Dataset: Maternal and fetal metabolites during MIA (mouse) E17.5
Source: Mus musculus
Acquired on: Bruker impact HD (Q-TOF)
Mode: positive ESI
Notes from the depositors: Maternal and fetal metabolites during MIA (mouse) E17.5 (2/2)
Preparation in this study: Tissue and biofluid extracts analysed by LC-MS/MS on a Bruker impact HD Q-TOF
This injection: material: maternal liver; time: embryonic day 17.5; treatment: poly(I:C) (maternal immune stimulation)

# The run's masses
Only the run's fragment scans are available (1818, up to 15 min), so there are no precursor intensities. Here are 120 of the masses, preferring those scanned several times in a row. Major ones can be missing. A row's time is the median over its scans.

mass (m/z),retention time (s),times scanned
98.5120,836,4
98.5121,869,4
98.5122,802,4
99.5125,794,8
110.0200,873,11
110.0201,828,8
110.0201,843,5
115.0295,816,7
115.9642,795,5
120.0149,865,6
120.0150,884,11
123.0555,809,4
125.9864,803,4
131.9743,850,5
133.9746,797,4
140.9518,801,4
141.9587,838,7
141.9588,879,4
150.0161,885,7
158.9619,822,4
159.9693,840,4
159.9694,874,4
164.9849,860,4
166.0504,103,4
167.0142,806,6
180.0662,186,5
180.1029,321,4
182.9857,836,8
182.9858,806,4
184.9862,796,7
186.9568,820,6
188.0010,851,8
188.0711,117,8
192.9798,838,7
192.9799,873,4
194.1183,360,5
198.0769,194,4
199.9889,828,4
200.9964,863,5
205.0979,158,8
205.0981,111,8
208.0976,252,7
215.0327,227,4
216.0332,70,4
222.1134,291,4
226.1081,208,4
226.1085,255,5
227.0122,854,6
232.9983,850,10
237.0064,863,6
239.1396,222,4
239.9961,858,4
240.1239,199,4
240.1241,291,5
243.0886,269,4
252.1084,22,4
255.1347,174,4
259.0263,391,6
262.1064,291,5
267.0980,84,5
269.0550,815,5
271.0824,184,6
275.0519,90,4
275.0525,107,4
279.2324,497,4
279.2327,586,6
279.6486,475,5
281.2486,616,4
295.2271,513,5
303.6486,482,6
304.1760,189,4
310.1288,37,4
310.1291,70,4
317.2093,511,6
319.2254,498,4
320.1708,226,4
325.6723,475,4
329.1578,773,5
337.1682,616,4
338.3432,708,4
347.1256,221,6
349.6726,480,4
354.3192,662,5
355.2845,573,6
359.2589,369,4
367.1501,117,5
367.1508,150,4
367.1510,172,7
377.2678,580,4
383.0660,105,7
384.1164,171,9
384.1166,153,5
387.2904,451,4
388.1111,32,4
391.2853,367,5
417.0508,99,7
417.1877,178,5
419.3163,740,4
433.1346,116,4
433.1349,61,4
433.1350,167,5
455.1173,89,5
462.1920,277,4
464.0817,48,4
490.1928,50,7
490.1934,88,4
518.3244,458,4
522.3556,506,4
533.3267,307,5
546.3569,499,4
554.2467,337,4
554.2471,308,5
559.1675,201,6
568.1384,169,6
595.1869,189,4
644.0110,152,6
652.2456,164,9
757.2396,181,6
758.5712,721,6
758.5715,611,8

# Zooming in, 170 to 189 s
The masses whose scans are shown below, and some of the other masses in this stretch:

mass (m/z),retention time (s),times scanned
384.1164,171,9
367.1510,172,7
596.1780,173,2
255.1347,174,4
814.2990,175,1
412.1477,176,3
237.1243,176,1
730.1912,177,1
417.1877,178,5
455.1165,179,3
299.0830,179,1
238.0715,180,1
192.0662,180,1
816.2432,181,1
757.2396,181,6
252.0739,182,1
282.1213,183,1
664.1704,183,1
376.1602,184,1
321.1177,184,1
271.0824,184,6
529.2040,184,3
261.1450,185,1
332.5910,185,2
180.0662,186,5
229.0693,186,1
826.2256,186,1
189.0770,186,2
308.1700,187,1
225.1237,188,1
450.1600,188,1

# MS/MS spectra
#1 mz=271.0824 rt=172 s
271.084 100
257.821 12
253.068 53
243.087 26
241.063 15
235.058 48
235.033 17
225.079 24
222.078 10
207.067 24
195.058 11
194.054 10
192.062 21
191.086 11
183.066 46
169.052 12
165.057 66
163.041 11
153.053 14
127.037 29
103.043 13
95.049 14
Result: Best ion formula, uncertain: C12H15O7+.

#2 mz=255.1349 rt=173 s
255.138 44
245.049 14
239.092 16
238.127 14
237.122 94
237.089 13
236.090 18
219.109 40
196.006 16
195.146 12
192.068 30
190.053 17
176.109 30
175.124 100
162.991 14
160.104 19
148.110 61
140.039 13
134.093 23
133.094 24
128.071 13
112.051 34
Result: [M+H]+ of C12H18N2O4; best candidate, uncertain: pyrraline, NC(CCCCn1c(C=O)ccc1CO)C(=O)O.

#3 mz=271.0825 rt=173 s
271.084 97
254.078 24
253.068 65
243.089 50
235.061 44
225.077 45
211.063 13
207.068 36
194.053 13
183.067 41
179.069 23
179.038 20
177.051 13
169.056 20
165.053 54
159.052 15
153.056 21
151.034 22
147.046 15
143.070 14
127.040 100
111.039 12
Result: Ion formula C12H15O7+; adduct and structure open. This scan alone may not settle the call.

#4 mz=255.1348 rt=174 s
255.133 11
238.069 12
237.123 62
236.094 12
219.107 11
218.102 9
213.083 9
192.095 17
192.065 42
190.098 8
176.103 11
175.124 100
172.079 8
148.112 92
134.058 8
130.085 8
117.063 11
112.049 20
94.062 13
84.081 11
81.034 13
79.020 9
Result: [M+H]+ of C12H18N2O4, probably pyrraline, NC(CCCCn1c(C=O)ccc1CO)C(=O)O.
Assigned peaks: 81.034 C5H5O+; 84.081 C5H10N+; 130.085 C6H12NO2+; 148.112 C10H14N+; 175.124 C11H15N2+ (CH4O4 lost); 192.065 C10H10NO3+; 237.123 C12H17N2O3+ (H2O lost); 255.133 precursor
Structure candidates for C12H18N2O4 [M+H]+, most likely first: 0.79 pyrraline, NC(CCCCn1c(C=O)ccc1CO)C(=O)O; 0.21 something else

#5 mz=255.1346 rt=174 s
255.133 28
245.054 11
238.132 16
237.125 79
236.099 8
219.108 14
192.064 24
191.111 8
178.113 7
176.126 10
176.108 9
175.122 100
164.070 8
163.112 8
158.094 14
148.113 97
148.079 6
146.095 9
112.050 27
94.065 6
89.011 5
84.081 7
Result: [M+H]+ of C12H18N2O4; best candidate, uncertain: pyrraline, NC(CCCCn1c(C=O)ccc1CO)C(=O)O.
Assigned peaks: 84.081 C5H10N+; 94.065 C6H8N+; 146.095 C10H12N+; 148.113 C10H14N+; 163.112 C11H15O+ (CH4N2O3 lost); 164.070 C9H10NO2+ (C3H9NO2 lost); 175.122 C11H15N2+ (CH4O4 lost); 176.108 C11H14NO+ (CH5NO3 lost); 192.064 C10H10NO3+; 237.125 C12H17N2O3+ (H2O lost); 255.133 precursor
Structure candidates for C12H18N2O4 [M+H]+, most likely first: 0.52 pyrraline, NC(CCCCn1c(C=O)ccc1CO)C(=O)O; 0.48 something else

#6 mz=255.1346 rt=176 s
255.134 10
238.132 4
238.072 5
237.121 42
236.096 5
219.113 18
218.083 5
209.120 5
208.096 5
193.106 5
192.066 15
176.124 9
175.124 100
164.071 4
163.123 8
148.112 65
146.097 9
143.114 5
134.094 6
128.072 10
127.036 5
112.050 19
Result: [M+H]+ of C12H18N2O4; best candidate, uncertain: pyrraline, NC(CCCCn1c(C=O)ccc1CO)C(=O)O.
Assigned peaks: 146.097 C10H12N+; 148.112 C10H14N+; 163.123 C10H15N2+ (C2H4O4 lost); 164.071 C9H10NO2+ (C3H9NO2 lost); 175.124 C11H15N2+ (CH4O4 lost); 192.066 C10H10NO3+; 208.096 C11H14NO3+ (CH5NO lost); 219.113 C12H15N2O2+ (2 H2O lost); 255.134 precursor
Structure candidates for C12H18N2O4 [M+H]+, most likely first: 0.62 pyrraline, NC(CCCCn1c(C=O)ccc1CO)C(=O)O; 0.03 NCCCCC(C(=O)O)n1c(C=O)ccc1CO (in silico); 0.35 something else

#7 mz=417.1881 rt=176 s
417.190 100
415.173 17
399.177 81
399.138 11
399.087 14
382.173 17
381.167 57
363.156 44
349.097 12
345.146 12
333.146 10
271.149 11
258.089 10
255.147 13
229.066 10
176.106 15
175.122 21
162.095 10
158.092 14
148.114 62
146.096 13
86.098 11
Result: Losses from the precursor: H2O to 399.177, 2 H2O to 381.167, 3 H2O to 363.156. By mass alone: 148.114 C10H14N+, 86.098 C5H12N+. Formula candidates: C18H29N2O9+ 0.41. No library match.

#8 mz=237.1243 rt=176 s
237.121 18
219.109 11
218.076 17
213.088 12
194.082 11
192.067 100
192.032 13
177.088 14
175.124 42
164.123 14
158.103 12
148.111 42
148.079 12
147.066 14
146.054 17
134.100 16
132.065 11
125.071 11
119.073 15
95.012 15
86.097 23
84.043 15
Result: Comes out with scan 4, and together they fit one molecule, C12H18N2O4, as [M+H]+ there and [M+H-H2O]+ here. That would make the ion C12H17N2O3+.
Assigned peaks: 84.043 C4H6NO+; 86.097 C5H12N+; 95.012 C5H3O2+; 125.071 C6H9N2O+; 132.065 C5H10NO3+; 148.111 C10H14N+ (C2H3NO3 lost); 175.124 C11H15N2+ (CH2O3 lost); 192.067 C10H10NO3+ (C2H7N lost); 194.082 C10H12NO3+ (C2H5N lost)

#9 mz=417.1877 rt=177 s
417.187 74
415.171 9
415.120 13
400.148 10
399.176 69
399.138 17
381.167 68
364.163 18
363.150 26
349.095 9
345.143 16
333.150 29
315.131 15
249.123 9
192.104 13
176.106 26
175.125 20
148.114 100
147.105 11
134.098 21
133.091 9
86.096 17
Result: Losses from the precursor: H2O to 399.176, 2 H2O to 381.167. By mass alone: 148.114 C10H14N+, 86.096 C5H12N+. Often a marker: 86.096 (leucine or isoleucine immonium); isomers are possible. Formula: undetermined. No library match.

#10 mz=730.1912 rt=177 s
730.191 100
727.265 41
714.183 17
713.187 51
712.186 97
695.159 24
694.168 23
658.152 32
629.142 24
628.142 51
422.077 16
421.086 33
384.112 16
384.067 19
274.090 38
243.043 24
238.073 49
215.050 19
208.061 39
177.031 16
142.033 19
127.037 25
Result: Losses from the precursor: H2O to 712.186, H2O + NH3 to 695.159, 2 H2O to 694.168. Formula: undetermined. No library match.

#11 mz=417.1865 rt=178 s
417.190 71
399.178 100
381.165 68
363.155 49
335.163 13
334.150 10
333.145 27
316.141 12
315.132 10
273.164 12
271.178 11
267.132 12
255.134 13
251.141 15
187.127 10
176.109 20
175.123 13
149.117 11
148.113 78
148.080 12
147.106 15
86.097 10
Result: Losses from the precursor: H2O to 399.178, 2 H2O to 381.165, 3 H2O to 363.155, C6H10O5 to 255.134. By mass alone: 148.113 C10H14N+, 86.097 C5H12N+. Formula: undetermined. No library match.

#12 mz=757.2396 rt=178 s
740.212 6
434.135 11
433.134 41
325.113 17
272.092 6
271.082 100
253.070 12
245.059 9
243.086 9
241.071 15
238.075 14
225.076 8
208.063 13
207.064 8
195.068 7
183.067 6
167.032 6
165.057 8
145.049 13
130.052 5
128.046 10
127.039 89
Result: Losses from the precursor: C12H20O10 to 433.134. Formula candidates: C31H41N4O18+ 0.08. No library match.

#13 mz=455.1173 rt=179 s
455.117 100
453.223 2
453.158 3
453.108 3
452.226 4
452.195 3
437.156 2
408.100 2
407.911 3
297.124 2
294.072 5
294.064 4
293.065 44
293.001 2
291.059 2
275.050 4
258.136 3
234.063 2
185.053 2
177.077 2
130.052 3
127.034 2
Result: C18H24NaO12+; most likely C18H24O12 as [M+Na]+. No structure assigned. This scan alone may not settle the call.
Assigned peaks: 177.077 C7H13O5+; 455.117 precursor
Structure candidates for C18H24O12 [M+Na]+, most likely first: 0.15 Griselinoside, COC(=O)C1=COC(OC2OC(CO)C(O)C(O)C2O)C2C(C(=O)OC)CC(=O)C12; 0.03 Asperulosidic acid, CC(=O)OCC1=CC(O)C2C(C(=O)O)=COC(OC3OC(CO)C(O)C(O)C3O)C12; 0.82 something else

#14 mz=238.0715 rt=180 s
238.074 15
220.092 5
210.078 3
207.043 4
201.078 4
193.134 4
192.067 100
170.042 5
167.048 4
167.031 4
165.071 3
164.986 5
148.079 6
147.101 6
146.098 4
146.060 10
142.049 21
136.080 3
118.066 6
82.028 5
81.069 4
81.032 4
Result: C11H12NO5+; most likely C11H11NO5 as [M+H]+. No structure assigned.
Assigned peaks: 82.028 C4H4NO+; 118.066 C8H8N+; 142.049 C6H8NO3+ (C5H4O2 lost); 146.060 C9H8NO+ (C2H4O4 lost); 192.067 C10H10NO3+ (CH2O2 lost)

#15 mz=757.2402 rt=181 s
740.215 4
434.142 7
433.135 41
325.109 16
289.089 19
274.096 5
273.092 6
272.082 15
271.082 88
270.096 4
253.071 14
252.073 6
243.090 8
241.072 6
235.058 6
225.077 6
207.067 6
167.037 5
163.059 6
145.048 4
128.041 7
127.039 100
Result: Losses from the precursor: C12H20O10 to 433.135. Formula candidates: C43H37N2O11+ 0.24. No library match.

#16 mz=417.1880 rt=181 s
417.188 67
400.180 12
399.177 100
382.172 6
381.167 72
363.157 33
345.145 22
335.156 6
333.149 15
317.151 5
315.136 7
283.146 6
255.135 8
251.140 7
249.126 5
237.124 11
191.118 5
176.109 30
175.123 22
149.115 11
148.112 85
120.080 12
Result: Losses from the precursor: H2O to 399.177, 2 H2O to 381.167, 3 H2O to 363.157, C6H12O6 to 237.124. Formula candidates: C18H29N2O9+ 0.52. Top candidate: [M+H]+ of C18H28N2O9. Assuming C18H29N2O9+: assigned product ions: 399.177 C18H27N2O8+, 381.167 C18H25N2O7+, 363.157 C18H23N2O6+, 345.145 C18H21N2O5+, 317.151 C17H21N2O4+, 315.136 C17H19N2O4+, 283.146 C17H19N2O2+, 255.135 C12H19N2O4+, 251.140 C13H19N2O3+, 237.124 C12H17N2O3+, 191.118 C11H15N2O+, 176.109 C11H14NO+, 175.123 C11H15N2+, 148.112 C10H14N+, 120.080 C8H10N+. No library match.

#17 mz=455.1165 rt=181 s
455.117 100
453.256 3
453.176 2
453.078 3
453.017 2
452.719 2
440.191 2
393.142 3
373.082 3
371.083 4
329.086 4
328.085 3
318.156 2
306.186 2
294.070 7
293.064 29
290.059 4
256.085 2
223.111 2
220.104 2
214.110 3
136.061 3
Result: C18H24NaO12+; most likely C18H24O12 as [M+Na]+. No structure assigned.
Assigned peaks: 293.064 C12H14NaO7+; 455.117 precursor
Structure candidates for C18H24O12 [M+Na]+, most likely first: 0.21 Griselinoside, COC(=O)C1=COC(OC2OC(CO)C(O)C(O)C2O)C2C(C(=O)OC)CC(=O)C12; 0.05 Asperulosidic acid, CC(=O)OCC1=CC(O)C2C(C(=O)O)=COC(OC3OC(CO)C(O)C(O)C3O)C12; 0.74 something else

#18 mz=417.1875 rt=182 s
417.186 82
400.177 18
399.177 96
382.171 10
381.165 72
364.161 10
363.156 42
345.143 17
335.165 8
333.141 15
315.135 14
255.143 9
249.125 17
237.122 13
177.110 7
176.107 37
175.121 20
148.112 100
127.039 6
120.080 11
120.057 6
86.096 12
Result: Losses from the precursor: H2O to 399.177, 2 H2O to 381.165, 3 H2O to 363.156, C6H12O6 to 237.122. Formula candidates: C18H29N2O9+ 0.74; C22H29N2O4S+ 0.08. Top candidate: [M+H]+ of C18H28N2O9. Assuming C18H29N2O9+: assigned ions: 399.177 C18H27N2O8+, 381.165 C18H25N2O7+, 363.156 C18H23N2O6+, 345.143 C18H21N2O5+, 315.135 C17H19N2O4+, 255.143 C10H23O7+, 249.125 C13H17N2O3+, 237.122 C12H17N2O3+, 176.107 C11H14NO+, 148.112 C10H14N+, 127.039 C6H7O3+, 120.080 C8H10N+, 86.096 C5H12N+. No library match.

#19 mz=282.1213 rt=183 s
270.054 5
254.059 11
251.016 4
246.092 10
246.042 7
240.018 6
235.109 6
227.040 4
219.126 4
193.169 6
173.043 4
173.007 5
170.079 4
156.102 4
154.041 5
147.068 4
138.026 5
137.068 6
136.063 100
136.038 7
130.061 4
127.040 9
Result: Losses from the precursor: C6H10O4 to 136.063. Formula: undetermined. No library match.

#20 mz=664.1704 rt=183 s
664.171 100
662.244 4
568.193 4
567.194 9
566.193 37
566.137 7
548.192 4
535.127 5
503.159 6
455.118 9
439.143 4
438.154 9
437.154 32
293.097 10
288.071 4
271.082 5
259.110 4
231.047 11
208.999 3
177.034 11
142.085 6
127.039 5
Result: Losses from the precursor: H3PO4 to 566.193, C5H7NO3 to 535.127. Formula: undetermined. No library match.

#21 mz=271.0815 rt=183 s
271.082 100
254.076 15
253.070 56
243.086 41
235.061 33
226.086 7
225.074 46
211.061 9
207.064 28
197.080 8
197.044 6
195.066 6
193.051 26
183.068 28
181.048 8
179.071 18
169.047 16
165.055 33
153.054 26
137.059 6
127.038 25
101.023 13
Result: Ion formula C12H15O7+; adduct and structure open.
Assigned peaks: 101.023 C4H5O3+; 137.059 C8H9O2+; 153.054 C8H9O3+; 165.055 C9H9O3+; 179.071 C10H11O3+ (C2H4O4 lost); 193.051 C10H9O4+ (C2H6O3 lost); 195.066 C10H11O4+ (C2H4O3 lost); 197.044 C9H9O5+ (C3H6O2 lost); 197.080 C10H13O4+ (C2H2O3 lost); 207.064 C11H11O4+ (CH2O2 + H2O lost); 211.061 C10H11O5+ (C2H4O2 lost); 225.074 C11H13O5+ (CH2O2 lost); 235.061 C12H11O5+ (2 H2O lost); 243.086 C11H15O6+ (CO lost); 253.070 C12H13O6+ (H2O lost); 271.082 precursor

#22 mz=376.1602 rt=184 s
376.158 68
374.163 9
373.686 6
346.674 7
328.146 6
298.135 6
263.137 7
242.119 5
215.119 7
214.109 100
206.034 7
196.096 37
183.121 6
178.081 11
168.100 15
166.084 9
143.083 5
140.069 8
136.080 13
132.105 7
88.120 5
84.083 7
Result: Losses from the precursor: C6H10O5 to 214.109, C6H12O6 to 196.096. Formula: undetermined. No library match.

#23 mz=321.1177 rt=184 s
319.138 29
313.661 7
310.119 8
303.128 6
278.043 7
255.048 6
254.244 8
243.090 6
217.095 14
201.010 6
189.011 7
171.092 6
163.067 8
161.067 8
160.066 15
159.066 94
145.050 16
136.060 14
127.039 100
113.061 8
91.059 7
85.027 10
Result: C13H21O9+; most likely C13H20O9 as [M+H]+. No structure assigned.
Assigned peaks: 127.039 C6H7O3+; 145.050 C6H9O4+; 159.066 C7H11O4+; 255.048 C11H11O7+

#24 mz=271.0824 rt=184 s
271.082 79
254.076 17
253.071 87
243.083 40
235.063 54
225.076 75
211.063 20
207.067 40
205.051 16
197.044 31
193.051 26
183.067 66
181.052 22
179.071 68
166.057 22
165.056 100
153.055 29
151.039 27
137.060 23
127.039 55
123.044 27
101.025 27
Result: C12H15O7+; most likely C12H14O7 as [M+H]+. No structure assigned.
Assigned peaks: 123.044 C7H7O2+; 127.039 C6H7O3+; 137.060 C8H9O2+; 151.039 C8H7O3+; 153.055 C8H9O3+; 165.056 C9H9O3+; 179.071 C10H11O3+ (C2H4O4 lost); 193.051 C10H9O4+ (C2H6O3 lost); 197.044 C9H9O5+ (C3H6O2 lost); 205.051 C11H9O4+; 207.067 C11H11O4+ (CH2O2 + H2O lost); 225.076 C11H13O5+ (CH2O2 lost); 253.071 C12H13O6+ (H2O lost); 271.082 precursor

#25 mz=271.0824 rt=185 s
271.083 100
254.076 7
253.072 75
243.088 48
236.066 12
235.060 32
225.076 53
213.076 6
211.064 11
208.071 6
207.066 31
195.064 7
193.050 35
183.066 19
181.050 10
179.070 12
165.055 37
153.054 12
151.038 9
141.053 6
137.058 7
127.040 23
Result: C12H15O7+; most likely C12H14O7 as [M+H]+. No structure assigned.
Assigned peaks: 127.040 C6H7O3+; 151.038 C8H7O3+; 153.054 C8H9O3+; 165.055 C9H9O3+; 179.070 C10H11O3+ (C2H4O4 lost); 181.050 C9H9O4+ (C3H6O3 lost); 183.066 C9H11O4+ (C3H4O3 lost); 193.050 C10H9O4+ (C2H6O3 lost); 207.066 C11H11O4+ (CH2O2 + H2O lost); 213.076 C10H13O5+ (C2H2O2 lost); 225.076 C11H13O5+ (CH2O2 lost); 235.060 C12H11O5+ (2 H2O lost); 243.088 C11H15O6+ (CO lost); 253.072 C12H13O6+ (H2O lost); 271.083 precursor

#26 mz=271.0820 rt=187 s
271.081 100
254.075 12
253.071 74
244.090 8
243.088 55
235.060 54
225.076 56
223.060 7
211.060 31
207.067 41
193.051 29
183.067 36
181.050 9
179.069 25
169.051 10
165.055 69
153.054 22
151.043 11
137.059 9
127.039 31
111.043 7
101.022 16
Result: C12H15O7+; most likely C12H14O7 as [M+H]+. No structure assigned.
Assigned peaks: 101.022 C4H5O3+; 127.039 C6H7O3+; 137.059 C8H9O2+; 153.054 C8H9O3+; 165.055 C9H9O3+; 179.069 C10H11O3+ (C2H4O4 lost); 181.050 C9H9O4+ (C3H6O3 lost); 183.067 C9H11O4+ (C3H4O3 lost); 193.051 C10H9O4+ (C2H6O3 lost); 207.067 C11H11O4+ (CH2O2 + H2O lost); 211.060 C10H11O5+ (C2H4O2 lost); 223.060 C11H11O5+ (CH4O2 lost); 225.076 C11H13O5+ (CH2O2 lost); 235.060 C12H11O5+ (2 H2O lost); 243.088 C11H15O6+ (CO lost); 253.071 C12H13O6+ (H2O lost); 271.081 precursor

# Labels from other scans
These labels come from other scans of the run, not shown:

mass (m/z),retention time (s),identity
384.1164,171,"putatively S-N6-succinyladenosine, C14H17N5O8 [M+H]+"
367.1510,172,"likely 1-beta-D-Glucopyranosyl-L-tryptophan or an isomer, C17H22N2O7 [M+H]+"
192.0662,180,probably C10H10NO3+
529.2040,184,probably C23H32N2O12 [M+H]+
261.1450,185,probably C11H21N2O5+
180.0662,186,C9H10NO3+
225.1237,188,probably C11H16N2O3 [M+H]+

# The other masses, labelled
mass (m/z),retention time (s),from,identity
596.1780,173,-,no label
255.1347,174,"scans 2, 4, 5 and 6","likely pyrraline, C12H18N2O4 [M+H]+"
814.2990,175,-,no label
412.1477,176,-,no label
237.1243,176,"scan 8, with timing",probably [M+H-H2O]+ of the molecule that gives 255.1347 (likely pyrraline)
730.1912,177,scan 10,no label
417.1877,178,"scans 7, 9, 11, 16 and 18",no label
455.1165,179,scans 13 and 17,probably C18H24O12 [M+Na]+
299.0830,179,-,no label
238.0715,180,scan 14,probably C11H11NO5 [M+H]+
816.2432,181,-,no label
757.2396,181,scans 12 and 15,no label
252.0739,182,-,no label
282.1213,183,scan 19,no label
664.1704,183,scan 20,no label
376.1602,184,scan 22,no label
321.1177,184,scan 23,probably C13H20O9 [M+H]+
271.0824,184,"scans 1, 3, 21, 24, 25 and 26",probably C12H14O7 [M+H]+
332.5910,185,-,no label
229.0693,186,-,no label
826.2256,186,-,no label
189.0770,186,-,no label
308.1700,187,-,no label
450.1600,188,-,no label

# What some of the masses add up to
- At 174 s, 2 masses probably come from one molecule, likely pyrraline (C12H18N2O4): 255.1347 [M+H]+ and 237.1243 [M+H-H2O]+.